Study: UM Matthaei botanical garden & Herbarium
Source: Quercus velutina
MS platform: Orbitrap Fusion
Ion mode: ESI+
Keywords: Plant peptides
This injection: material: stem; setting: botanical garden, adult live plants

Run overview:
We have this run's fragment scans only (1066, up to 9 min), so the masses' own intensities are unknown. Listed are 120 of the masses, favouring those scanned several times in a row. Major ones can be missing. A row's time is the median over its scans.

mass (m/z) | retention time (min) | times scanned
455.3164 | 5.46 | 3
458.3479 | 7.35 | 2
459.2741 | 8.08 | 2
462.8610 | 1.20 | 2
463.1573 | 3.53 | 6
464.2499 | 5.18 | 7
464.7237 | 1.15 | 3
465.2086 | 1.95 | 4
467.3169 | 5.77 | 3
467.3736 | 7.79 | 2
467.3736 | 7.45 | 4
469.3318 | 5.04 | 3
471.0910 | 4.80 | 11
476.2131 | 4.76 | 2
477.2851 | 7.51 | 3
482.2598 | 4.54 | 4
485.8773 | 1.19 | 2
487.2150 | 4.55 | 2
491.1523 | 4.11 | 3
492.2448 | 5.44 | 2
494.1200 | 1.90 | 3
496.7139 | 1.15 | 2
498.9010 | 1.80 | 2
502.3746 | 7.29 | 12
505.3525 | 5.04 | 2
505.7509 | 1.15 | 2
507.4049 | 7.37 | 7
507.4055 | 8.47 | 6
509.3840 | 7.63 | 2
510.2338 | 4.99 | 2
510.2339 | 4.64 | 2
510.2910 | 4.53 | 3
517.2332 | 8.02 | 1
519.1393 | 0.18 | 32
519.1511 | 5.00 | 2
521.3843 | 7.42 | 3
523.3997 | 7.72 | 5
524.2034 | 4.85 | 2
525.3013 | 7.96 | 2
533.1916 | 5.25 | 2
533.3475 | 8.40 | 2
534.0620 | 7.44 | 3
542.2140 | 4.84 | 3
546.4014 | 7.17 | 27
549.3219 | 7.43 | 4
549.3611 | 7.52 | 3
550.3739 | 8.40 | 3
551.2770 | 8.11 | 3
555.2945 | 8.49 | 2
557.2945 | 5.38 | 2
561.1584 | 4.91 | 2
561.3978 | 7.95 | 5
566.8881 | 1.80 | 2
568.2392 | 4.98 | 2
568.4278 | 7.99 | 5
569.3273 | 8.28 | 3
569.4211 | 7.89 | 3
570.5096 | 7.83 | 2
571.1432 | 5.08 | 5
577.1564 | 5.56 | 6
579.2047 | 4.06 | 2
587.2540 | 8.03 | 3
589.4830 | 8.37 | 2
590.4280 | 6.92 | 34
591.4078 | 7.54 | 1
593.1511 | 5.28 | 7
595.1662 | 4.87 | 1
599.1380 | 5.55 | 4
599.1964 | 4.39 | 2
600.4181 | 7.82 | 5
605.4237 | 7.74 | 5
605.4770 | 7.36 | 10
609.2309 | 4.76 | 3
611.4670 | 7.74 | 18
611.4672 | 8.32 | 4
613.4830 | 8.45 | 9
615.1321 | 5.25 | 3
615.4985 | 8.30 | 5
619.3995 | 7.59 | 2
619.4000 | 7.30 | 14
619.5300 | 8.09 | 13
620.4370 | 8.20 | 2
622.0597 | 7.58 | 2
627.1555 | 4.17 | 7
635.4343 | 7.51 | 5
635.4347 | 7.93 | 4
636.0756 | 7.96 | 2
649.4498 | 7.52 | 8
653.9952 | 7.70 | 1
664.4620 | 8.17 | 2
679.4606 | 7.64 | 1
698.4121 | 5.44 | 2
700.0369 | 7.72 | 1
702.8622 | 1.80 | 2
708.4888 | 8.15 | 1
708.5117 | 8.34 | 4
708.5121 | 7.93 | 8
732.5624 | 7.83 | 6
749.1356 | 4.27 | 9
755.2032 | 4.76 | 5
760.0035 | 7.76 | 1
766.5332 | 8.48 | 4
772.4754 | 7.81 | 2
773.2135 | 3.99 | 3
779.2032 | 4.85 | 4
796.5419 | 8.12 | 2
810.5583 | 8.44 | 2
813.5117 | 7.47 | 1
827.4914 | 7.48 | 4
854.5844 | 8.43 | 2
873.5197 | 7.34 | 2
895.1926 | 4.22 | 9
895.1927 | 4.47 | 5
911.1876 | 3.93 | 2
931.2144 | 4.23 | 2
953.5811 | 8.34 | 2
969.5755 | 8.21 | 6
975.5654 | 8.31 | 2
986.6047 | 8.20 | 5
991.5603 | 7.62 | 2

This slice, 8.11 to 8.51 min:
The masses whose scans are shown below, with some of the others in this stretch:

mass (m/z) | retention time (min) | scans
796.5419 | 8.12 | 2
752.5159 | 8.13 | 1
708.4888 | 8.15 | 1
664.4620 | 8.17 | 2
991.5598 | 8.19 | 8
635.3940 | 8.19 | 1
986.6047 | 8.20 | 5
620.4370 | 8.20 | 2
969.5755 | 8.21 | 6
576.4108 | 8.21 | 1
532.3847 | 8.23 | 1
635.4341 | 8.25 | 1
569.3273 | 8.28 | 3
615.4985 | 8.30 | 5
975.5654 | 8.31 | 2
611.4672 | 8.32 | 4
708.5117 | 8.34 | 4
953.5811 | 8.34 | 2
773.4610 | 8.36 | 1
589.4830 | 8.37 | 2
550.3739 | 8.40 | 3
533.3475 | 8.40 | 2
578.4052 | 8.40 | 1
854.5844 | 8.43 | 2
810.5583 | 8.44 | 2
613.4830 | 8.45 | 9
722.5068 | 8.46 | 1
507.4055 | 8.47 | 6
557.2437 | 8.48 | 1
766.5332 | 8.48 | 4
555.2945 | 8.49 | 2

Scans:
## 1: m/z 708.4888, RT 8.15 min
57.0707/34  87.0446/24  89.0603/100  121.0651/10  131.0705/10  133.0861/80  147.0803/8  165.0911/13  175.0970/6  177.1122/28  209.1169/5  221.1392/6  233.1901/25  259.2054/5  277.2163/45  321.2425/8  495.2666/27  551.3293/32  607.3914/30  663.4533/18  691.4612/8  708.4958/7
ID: The ion is C36H70NO12+. Class: Benzene and substituted derivatives.
Peaks:
- m/z 708.4958 precursor
- m/z 691.4612 C36H67O12+ (loss of NH3)
- m/z 321.2425 C20H33O3+
- m/z 277.2163 C18H29O2+
- m/z 259.2054 C18H27O+
- m/z 233.1901 C16H25O+
- m/z 221.1392 C10H21O5+
- m/z 209.1169 C12H17O3+
- m/z 177.1122 C8H17O4+
- m/z 175.0970 C8H15O4+
- m/z 165.0911 C10H13O2+
- m/z 147.0803 C10H11O+
- m/z 133.0861 C6H13O3+
- m/z 131.0705 C6H11O3+
- m/z 121.0651 C8H9O+
- m/z 89.0603 C4H9O2+
- m/z 87.0446 C4H7O2+
- m/z 57.0707 C4H9+

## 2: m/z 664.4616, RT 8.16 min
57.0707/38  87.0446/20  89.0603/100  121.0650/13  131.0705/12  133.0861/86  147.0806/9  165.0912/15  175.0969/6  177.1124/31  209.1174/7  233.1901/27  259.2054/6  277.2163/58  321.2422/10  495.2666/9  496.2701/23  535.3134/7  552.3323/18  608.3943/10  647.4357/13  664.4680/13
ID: Likely formula C34H62O11 ([M+NH4]+, ion C34H66NO11+).
Candidates for C34H62O11 [M+NH4]+, with the chance of each:
- Oxtoxynol-10, CC(C)(C)CC(C)(C)c1ccc(OCCOCCOCCOCCOCCOCCOCCOCCOCCOCCO)cc1 0.48
- CCCCCCCCc1ccc(OCCOCCOCCOCCOCCOCCOCCOCCOCCOCCO)cc1 0.10
- none of these 0.42
Peaks:
- m/z 664.4680 precursor
- m/z 647.4357 C34H63O11+ (loss of NH3)
- m/z 535.3134 C26H47O11+
- m/z 321.2422 C20H33O3+
- m/z 277.2163 C18H29O2+
- m/z 259.2054 C18H27O+
- m/z 233.1901 C16H25O+
- m/z 209.1174 C12H17O3+
- m/z 177.1124 C8H17O4+
- m/z 175.0969 C8H15O4+
- m/z 165.0912 C10H13O2+
- m/z 147.0806 C10H11O+
- m/z 133.0861 C6H13O3+
- m/z 131.0705 C6H11O3+
- m/z 121.0650 C8H9O+
- m/z 89.0603 C4H9O2+
- m/z 87.0446 C4H7O2+
- m/z 57.0707 C4H9+

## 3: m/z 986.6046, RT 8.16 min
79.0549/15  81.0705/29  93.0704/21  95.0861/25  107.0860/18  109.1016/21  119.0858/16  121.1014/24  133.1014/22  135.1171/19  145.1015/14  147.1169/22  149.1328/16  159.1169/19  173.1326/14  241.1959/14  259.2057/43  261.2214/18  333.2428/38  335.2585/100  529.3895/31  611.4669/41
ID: Small ions: 173.1326 C13H17+, 159.1169 C12H15+, 149.1328 C11H17+, 147.1169 C11H15+, 145.1015 C11H13+, 135.1171 C10H15+, 133.1014 C10H13+, 121.1014 C9H13+, 119.0858 C9H11+, 109.1016 C8H13+, 107.0860 C8H11+, 95.0861 C7H11+, 93.0704 C7H9+, 81.0705 C6H9+, 79.0549 C6H7+. No confident formula. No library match.

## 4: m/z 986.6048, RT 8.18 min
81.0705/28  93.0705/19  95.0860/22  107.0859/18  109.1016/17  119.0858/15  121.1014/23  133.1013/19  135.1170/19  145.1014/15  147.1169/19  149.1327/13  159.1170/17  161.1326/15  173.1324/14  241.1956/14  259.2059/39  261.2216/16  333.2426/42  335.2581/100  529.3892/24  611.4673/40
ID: Small ions: 173.1324 C13H17+, 161.1326 C12H17+, 159.1170 C12H15+, 149.1327 C11H17+, 147.1169 C11H15+, 145.1014 C11H13+, 135.1170 C10H15+, 133.1013 C10H13+, 121.1014 C9H13+, 119.0858 C9H11+, 109.1016 C8H13+, 107.0859 C8H11+, 95.0860 C7H11+, 93.0705 C7H9+, 81.0705 C6H9+. No confident formula. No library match.

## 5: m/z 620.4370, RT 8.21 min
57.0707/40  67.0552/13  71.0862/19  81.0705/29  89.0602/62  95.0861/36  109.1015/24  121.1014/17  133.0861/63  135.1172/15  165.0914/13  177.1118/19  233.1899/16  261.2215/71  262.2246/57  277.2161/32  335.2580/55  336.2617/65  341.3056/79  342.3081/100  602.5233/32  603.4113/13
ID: Likely formula C32H58O10 ([M+NH4]+, ion C32H62NO10+).
Candidates for C32H58O10 [M+NH4]+, with the chance of each:
- Igepal CA, CC(C)(C)CC(C)(C)c1ccc(OCCOCCOCCOCCOCCOCCOCCOCCOCCO)cc1 0.22
- CCCCCCCCc1ccc(OCCOCCOCCOCCOCCOCCOCCOCCOCCO)cc1 0.10
- none of these 0.68
Peaks:
- m/z 603.4113 C32H59O10+ (loss of NH3)
- m/z 341.3056 C21H41O3+
- m/z 335.2580 C21H35O3+
- m/z 277.2161 C18H29O2+
- m/z 261.2215 C18H29O+
- m/z 233.1899 C16H25O+
- m/z 177.1118 C8H17O4+
- m/z 165.0914 C10H13O2+
- m/z 135.1172 C10H15+
- m/z 133.0861 C6H13O3+
- m/z 121.1014 C9H13+
- m/z 109.1015 C8H13+
- m/z 95.0861 C7H11+
- m/z 89.0602 C4H9O2+
- m/z 81.0705 C6H9+
- m/z 71.0862 C5H11+
- m/z 67.0552 C5H7+
- m/z 57.0707 C4H9+

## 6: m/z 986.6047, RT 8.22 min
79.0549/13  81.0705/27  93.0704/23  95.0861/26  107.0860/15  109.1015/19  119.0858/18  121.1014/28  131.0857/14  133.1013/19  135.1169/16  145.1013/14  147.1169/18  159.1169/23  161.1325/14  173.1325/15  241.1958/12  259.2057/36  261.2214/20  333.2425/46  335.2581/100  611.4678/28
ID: Small ions: 173.1325 C13H17+, 161.1325 C12H17+, 159.1169 C12H15+, 147.1169 C11H15+, 145.1013 C11H13+, 135.1169 C10H15+, 133.1013 C10H13+, 131.0857 C10H11+, 121.1014 C9H13+, 119.0858 C9H11+, 109.1015 C8H13+, 107.0860 C8H11+, 95.0861 C7H11+, 93.0704 C7H9+, 81.0705 C6H9+, 79.0549 C6H7+. No confident formula. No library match.

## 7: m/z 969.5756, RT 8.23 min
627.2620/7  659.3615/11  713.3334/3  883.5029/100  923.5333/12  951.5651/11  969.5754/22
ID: Mass differences fit H2O to 951.5651, C2H6O to 923.5333. No confident formula. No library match.

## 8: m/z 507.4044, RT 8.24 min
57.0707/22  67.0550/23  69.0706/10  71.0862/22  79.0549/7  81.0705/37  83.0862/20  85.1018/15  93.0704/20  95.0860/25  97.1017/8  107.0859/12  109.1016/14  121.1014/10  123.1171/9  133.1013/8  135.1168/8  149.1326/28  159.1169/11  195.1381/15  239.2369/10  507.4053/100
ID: The ion is C31H55O5+.
Peaks:
- m/z 507.4053 precursor
- m/z 239.2369 C16H31O+
- m/z 195.1381 C12H19O2+
- m/z 159.1169 C12H15+
- m/z 149.1326 C11H17+
- m/z 135.1168 C10H15+
- m/z 133.1013 C10H13+
- m/z 123.1171 C9H15+
- m/z 121.1014 C9H13+
- m/z 109.1016 C8H13+
- m/z 107.0859 C8H11+
- m/z 97.1017 C7H13+
- m/z 95.0860 C7H11+
- m/z 93.0704 C7H9+
- m/z 85.1018 C6H13+
- m/z 83.0862 C6H11+
- m/z 81.0705 C6H9+
- m/z 79.0549 C6H7+
- m/z 71.0862 C5H11+
- m/z 69.0706 C5H9+
- m/z 67.0550 C5H7+
- m/z 57.0707 C4H9+

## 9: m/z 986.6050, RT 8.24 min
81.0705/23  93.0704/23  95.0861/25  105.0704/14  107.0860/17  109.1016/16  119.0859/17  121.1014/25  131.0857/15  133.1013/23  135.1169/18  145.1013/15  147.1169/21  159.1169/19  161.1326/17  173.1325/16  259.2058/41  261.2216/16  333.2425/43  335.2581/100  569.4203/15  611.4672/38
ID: Small ions: 173.1325 C13H17+, 161.1326 C12H17+, 159.1169 C12H15+, 147.1169 C11H15+, 145.1013 C11H13+, 135.1169 C10H15+, 133.1013 C10H13+, 131.0857 C10H11+, 121.1014 C9H13+, 119.0859 C9H11+, 109.1016 C8H13+, 107.0860 C8H11+, 105.0704 C8H9+, 95.0861 C7H11+, 93.0704 C7H9+, 81.0705 C6H9+. No confident formula. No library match.

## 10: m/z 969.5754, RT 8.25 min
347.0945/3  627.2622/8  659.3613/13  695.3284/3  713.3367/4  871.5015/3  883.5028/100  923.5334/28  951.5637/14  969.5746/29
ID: Mass differences fit H2O to 951.5637, C2H6O to 923.5334. No confident formula. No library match.

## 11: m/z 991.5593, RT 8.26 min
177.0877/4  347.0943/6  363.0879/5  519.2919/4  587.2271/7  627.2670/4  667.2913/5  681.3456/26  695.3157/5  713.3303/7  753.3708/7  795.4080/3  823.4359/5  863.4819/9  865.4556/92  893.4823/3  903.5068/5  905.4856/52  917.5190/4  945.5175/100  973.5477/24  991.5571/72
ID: Mass differences fit H2O to 973.5477, C2H6O to 945.5175. No confident formula. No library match.

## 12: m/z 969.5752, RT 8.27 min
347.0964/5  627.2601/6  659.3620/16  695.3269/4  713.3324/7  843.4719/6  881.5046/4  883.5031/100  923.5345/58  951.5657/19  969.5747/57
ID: Mass differences fit H2O to 951.5657, C2H6O to 923.5345. No confident formula. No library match.

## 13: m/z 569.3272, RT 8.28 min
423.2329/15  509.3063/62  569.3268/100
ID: Tentative composition C35H46NaO5+. This scan alone may not settle the call.
Peaks:
- m/z 569.3268 precursor
- m/z 509.3063 C35H41O3+

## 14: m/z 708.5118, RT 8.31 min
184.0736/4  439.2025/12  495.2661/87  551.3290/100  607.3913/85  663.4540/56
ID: Mass differences fit C2H7N to 663.4540. Formula candidates: C44H71NO4P+ 0.13. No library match.

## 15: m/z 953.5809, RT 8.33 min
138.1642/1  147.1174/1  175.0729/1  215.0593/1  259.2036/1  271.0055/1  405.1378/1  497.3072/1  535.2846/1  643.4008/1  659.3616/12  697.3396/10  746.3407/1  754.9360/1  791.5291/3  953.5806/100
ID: Mass differences fit C6H10O5 to 791.5291. Small ions: 147.1174 C11H15+. No confident formula. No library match.

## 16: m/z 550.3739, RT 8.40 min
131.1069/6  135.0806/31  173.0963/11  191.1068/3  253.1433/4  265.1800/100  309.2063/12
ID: Tentatively CCCCOCCOCC(O)COc1ccc(C(C)(C)c2ccc(OCC(O)COCCCC)cc2)cc1 (C31H48O7, [M+NH4]+). Class: Benzene and substituted derivatives.
Candidates for C31H48O7 [M+NH4]+, with the chance of each:
- CCCCOCCOCC(O)COc1ccc(C(C)(C)c2ccc(OCC(O)COCCCC)cc2)cc1 0.65
- CC(C)COCCOCC(O)COc1ccc(C(C)(C)c2ccc(OCC(O)COCC(C)C)cc2)cc1 (in silico) 0.03
- none of these 0.32
Peaks:
- m/z 309.2063 C18H29O4+
- m/z 265.1800 C16H25O3+
- m/z 253.1433 C14H21O4+
- m/z 173.0963 C12H13O+
- m/z 135.0806 C9H11O+
- m/z 131.1069 C7H15O2+

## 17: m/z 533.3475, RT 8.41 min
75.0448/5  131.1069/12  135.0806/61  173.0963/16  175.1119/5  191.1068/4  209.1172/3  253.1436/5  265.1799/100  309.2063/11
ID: Appears at about the same time as scan 16, and the two masses fit one molecule, C31H48O7, as [M+NH4]+ there and [M+H]+ here. Likely CCCCOCCOCC(O)COc1ccc(C(C)(C)c2ccc(OCC(O)COCCCC)cc2)cc1 (C31H48O7, [M+H]+). Class: Benzene and substituted derivatives.
Candidates for C31H48O7 [M+H]+, with the chance of each:
- CCCCOCCOCC(O)COc1ccc(C(C)(C)c2ccc(OCC(O)COCCCC)cc2)cc1 0.74
- none of these 0.26
Peaks:
- m/z 309.2063 C18H29O4+ (piece *C(C)(C)c1ccc(OCC(O)COCCOCCCC)cc1)
- m/z 265.1799 C16H25O3+ (piece *C(C)(C)c1ccc(OCC(O)COCCCC)cc1)
- m/z 253.1436 C14H21O4+
- m/z 175.1119 C12H15O+
- m/z 173.0963 C12H13O+
- m/z 135.0806 C9H11O+
- m/z 131.1069 C7H15O2+
- m/z 75.0448 C3H7O2+

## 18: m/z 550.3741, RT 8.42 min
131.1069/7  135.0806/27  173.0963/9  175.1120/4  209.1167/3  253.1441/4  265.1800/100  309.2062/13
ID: Comes out with scan 17, and together they fit one molecule, C31H48O7, as [M+H]+ there and [M+NH4]+ here. Tentatively CCCCOCCOCC(O)COc1ccc(C(C)(C)c2ccc(OCC(O)COCCCC)cc2)cc1 (C31H48O7, [M+NH4]+). Class: Benzene and substituted derivatives.
Candidates for C31H48O7 [M+NH4]+, with the chance of each:
- CCCCOCCOCC(O)COc1ccc(C(C)(C)c2ccc(OCC(O)COCCCC)cc2)cc1 0.65
- CC(C)COCCOCC(O)COc1ccc(C(C)(C)c2ccc(OCC(O)COCC(C)C)cc2)cc1 (in silico) 0.03
- none of these 0.32
Peaks:
- m/z 309.2062 C18H29O4+
- m/z 265.1800 C16H25O3+
- m/z 173.0963 C12H13O+
- m/z 135.0806 C9H11O+
- m/z 131.1069 C7H15O2+

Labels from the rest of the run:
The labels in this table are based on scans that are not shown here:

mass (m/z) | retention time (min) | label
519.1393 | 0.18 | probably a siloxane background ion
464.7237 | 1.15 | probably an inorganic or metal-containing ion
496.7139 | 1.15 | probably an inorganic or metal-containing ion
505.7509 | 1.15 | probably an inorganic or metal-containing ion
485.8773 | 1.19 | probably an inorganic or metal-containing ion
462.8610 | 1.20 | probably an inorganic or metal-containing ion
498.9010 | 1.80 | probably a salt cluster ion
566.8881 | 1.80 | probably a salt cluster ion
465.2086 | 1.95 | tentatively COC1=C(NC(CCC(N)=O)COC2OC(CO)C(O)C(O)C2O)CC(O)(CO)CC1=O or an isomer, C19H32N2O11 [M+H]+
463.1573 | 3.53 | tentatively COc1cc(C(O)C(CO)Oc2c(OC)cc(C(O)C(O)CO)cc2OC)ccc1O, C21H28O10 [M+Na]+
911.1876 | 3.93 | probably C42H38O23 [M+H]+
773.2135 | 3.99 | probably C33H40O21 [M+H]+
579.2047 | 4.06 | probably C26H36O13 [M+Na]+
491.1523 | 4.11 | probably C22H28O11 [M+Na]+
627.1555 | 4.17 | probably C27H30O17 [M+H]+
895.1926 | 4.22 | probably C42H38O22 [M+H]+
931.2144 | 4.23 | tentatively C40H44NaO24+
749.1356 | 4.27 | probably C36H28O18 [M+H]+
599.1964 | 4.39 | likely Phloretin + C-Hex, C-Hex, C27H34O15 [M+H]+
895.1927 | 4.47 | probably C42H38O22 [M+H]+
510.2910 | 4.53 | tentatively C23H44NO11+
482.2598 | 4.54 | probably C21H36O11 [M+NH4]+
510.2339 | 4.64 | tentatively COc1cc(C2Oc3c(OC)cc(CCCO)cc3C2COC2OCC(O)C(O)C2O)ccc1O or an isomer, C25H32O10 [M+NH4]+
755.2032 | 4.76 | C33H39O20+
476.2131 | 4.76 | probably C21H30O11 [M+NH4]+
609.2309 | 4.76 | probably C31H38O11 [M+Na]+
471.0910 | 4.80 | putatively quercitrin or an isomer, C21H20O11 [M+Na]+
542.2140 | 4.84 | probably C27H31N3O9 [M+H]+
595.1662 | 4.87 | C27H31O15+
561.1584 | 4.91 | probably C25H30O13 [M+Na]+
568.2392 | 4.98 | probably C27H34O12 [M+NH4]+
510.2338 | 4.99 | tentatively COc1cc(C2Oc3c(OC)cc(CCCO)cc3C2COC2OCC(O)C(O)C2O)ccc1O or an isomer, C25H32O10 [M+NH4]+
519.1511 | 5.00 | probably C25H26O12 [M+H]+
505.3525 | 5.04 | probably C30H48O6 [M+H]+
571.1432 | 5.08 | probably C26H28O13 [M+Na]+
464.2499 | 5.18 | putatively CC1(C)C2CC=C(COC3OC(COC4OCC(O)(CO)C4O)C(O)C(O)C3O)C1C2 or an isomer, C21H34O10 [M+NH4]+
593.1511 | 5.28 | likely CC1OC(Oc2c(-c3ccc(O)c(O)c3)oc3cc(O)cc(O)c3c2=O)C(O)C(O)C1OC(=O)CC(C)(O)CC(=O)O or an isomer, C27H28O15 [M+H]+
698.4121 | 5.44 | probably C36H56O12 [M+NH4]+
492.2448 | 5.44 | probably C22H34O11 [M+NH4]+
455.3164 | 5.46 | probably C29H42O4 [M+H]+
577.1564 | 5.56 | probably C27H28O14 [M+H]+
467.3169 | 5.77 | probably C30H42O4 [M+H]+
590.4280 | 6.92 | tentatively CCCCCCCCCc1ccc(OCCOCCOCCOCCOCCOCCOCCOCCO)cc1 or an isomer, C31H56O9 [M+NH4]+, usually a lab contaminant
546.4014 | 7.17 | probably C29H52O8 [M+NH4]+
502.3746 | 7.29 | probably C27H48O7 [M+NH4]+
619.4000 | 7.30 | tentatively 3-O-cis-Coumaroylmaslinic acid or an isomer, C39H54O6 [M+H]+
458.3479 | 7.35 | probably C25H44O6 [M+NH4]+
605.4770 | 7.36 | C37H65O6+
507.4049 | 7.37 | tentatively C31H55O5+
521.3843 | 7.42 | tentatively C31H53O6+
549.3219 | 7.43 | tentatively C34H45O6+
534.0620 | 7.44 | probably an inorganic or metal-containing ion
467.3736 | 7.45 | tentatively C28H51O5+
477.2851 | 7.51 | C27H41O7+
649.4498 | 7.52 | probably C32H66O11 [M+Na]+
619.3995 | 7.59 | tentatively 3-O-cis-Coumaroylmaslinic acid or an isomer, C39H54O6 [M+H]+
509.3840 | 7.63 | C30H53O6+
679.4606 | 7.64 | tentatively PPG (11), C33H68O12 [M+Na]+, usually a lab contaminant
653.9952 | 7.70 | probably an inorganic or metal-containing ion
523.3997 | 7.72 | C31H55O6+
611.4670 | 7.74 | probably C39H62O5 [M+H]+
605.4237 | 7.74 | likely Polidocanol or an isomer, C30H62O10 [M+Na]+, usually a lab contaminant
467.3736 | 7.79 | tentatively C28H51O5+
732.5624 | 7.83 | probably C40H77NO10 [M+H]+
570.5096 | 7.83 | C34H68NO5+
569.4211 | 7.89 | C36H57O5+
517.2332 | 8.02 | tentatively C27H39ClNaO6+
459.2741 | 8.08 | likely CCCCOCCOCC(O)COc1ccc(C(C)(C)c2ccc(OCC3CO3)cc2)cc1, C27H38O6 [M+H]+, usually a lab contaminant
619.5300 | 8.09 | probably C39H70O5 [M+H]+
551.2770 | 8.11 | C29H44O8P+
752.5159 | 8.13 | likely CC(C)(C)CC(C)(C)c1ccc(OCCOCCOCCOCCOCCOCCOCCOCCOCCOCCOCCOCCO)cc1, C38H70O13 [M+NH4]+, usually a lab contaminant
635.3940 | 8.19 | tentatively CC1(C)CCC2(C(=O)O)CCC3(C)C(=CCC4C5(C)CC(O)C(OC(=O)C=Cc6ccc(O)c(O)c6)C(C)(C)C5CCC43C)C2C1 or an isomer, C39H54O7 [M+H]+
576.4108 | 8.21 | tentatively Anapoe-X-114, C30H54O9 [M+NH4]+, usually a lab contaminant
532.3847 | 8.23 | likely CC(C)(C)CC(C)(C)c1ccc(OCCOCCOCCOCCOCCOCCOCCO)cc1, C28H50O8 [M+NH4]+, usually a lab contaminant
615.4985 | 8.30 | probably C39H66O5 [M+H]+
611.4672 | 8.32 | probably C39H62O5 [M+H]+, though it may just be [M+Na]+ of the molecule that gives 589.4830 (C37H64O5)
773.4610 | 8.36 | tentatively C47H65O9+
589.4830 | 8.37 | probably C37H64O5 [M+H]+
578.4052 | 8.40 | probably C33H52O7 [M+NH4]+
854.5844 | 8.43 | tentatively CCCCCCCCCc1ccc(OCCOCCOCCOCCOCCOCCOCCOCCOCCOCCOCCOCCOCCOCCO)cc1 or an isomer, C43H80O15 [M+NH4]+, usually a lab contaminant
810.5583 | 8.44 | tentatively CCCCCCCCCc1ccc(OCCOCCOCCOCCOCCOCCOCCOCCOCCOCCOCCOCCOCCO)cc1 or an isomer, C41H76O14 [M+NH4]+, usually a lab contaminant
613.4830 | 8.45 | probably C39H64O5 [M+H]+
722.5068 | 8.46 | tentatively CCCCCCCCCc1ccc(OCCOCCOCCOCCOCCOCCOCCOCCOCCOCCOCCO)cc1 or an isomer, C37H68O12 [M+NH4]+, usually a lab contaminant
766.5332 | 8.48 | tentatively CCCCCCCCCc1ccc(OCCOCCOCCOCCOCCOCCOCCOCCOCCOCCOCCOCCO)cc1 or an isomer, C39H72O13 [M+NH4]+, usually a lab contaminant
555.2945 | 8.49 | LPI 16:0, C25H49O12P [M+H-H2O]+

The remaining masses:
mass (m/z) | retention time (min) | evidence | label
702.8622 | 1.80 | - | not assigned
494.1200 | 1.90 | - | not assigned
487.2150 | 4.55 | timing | probably [M+Na]+ of the molecule that gives 482.2598 (C21H36O11)
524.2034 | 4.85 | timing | probably [M+H-H2O]+ of the molecule that gives 542.2140 (C27H31N3O9)
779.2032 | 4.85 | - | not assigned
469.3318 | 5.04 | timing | probably [M+H-2H2O]+ of the molecule that gives 505.3525 (C30H48O6)
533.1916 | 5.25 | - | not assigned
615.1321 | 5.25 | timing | probably [M+Na]+ of the molecule that gives 593.1511 (C27H28O15)
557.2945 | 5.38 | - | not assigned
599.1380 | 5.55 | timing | probably [M+Na]+ of the molecule that gives 577.1564 (C27H28O14)
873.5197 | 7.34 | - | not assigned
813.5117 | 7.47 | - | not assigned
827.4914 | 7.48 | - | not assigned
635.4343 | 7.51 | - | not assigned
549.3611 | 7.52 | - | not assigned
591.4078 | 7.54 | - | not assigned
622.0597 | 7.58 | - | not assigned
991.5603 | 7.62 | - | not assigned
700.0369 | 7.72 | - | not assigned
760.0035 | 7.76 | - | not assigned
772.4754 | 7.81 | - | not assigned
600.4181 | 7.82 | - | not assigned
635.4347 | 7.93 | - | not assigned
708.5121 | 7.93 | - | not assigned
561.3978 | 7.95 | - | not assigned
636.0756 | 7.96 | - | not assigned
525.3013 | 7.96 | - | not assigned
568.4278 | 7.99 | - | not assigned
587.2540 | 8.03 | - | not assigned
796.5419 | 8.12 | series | likely a PEG-type polymer or detergent, in a series 44.026 Da apart in neutral mass
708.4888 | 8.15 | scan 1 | C36H70NO12+, in a PEG-type series, so probably a contaminant
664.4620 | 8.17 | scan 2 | probably C34H62O11 [M+NH4]+, in a PEG-type series, so probably a contaminant
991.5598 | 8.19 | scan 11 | not assigned
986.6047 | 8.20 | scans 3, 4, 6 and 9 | not assigned
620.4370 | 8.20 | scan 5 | probably C32H58O10 [M+NH4]+, in a PEG-type series, so probably a contaminant
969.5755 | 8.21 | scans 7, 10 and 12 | not assigned
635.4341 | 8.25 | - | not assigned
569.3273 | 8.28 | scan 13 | tentatively C35H46NaO5+
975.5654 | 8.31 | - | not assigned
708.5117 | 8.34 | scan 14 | not assigned
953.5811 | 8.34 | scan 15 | not assigned
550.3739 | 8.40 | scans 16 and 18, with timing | probably [M+NH4]+ of the molecule that gives 533.3475 (C31H48O7), usually a lab contaminant
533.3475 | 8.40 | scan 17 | likely CCCCOCCOCC(O)COc1ccc(C(C)(C)c2ccc(OCC(O)COCCCC)cc2)cc1, C31H48O7 [M+H]+, usually a lab contaminant
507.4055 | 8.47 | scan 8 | C31H55O5+
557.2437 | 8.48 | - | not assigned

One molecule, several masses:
- At 4.54 min, 2 masses probably come from one molecule, C21H36O11: 482.2598 [M+NH4]+ and 487.2150 [M+Na]+.
- At 4.84 min, 2 masses probably come from one molecule, C27H31N3O9: 542.2140 [M+H]+ and 524.2034 [M+H-H2O]+.
- At 5.04 min, 2 masses probably come from one molecule, C30H48O6: 505.3525 [M+H]+ and 469.3318 [M+H-2H2O]+.
- At 5.28 min, 2 masses probably come from one molecule, likely CC1OC(Oc2c(-c3ccc(O)c(O)c3)oc3cc(O)cc(O)c3c2=O)C(O)C(O)C1OC(=O)CC(C)(O)CC(=O)O or an isomer (C27H28O15): 593.1511 [M+H]+ and 615.1321 [M+Na]+.
- At 5.56 min, 2 masses probably come from one molecule, C27H28O14: 577.1564 [M+H]+ and 599.1380 [M+Na]+.
- At 8.40 min, 2 masses probably come from one molecule, likely CCCCOCCOCC(O)COc1ccc(C(C)(C)c2ccc(OCC(O)COCCCC)cc2)cc1 (C31H48O7), usually a lab contaminant: 533.3475 [M+H]+ and 550.3739 [M+NH4]+.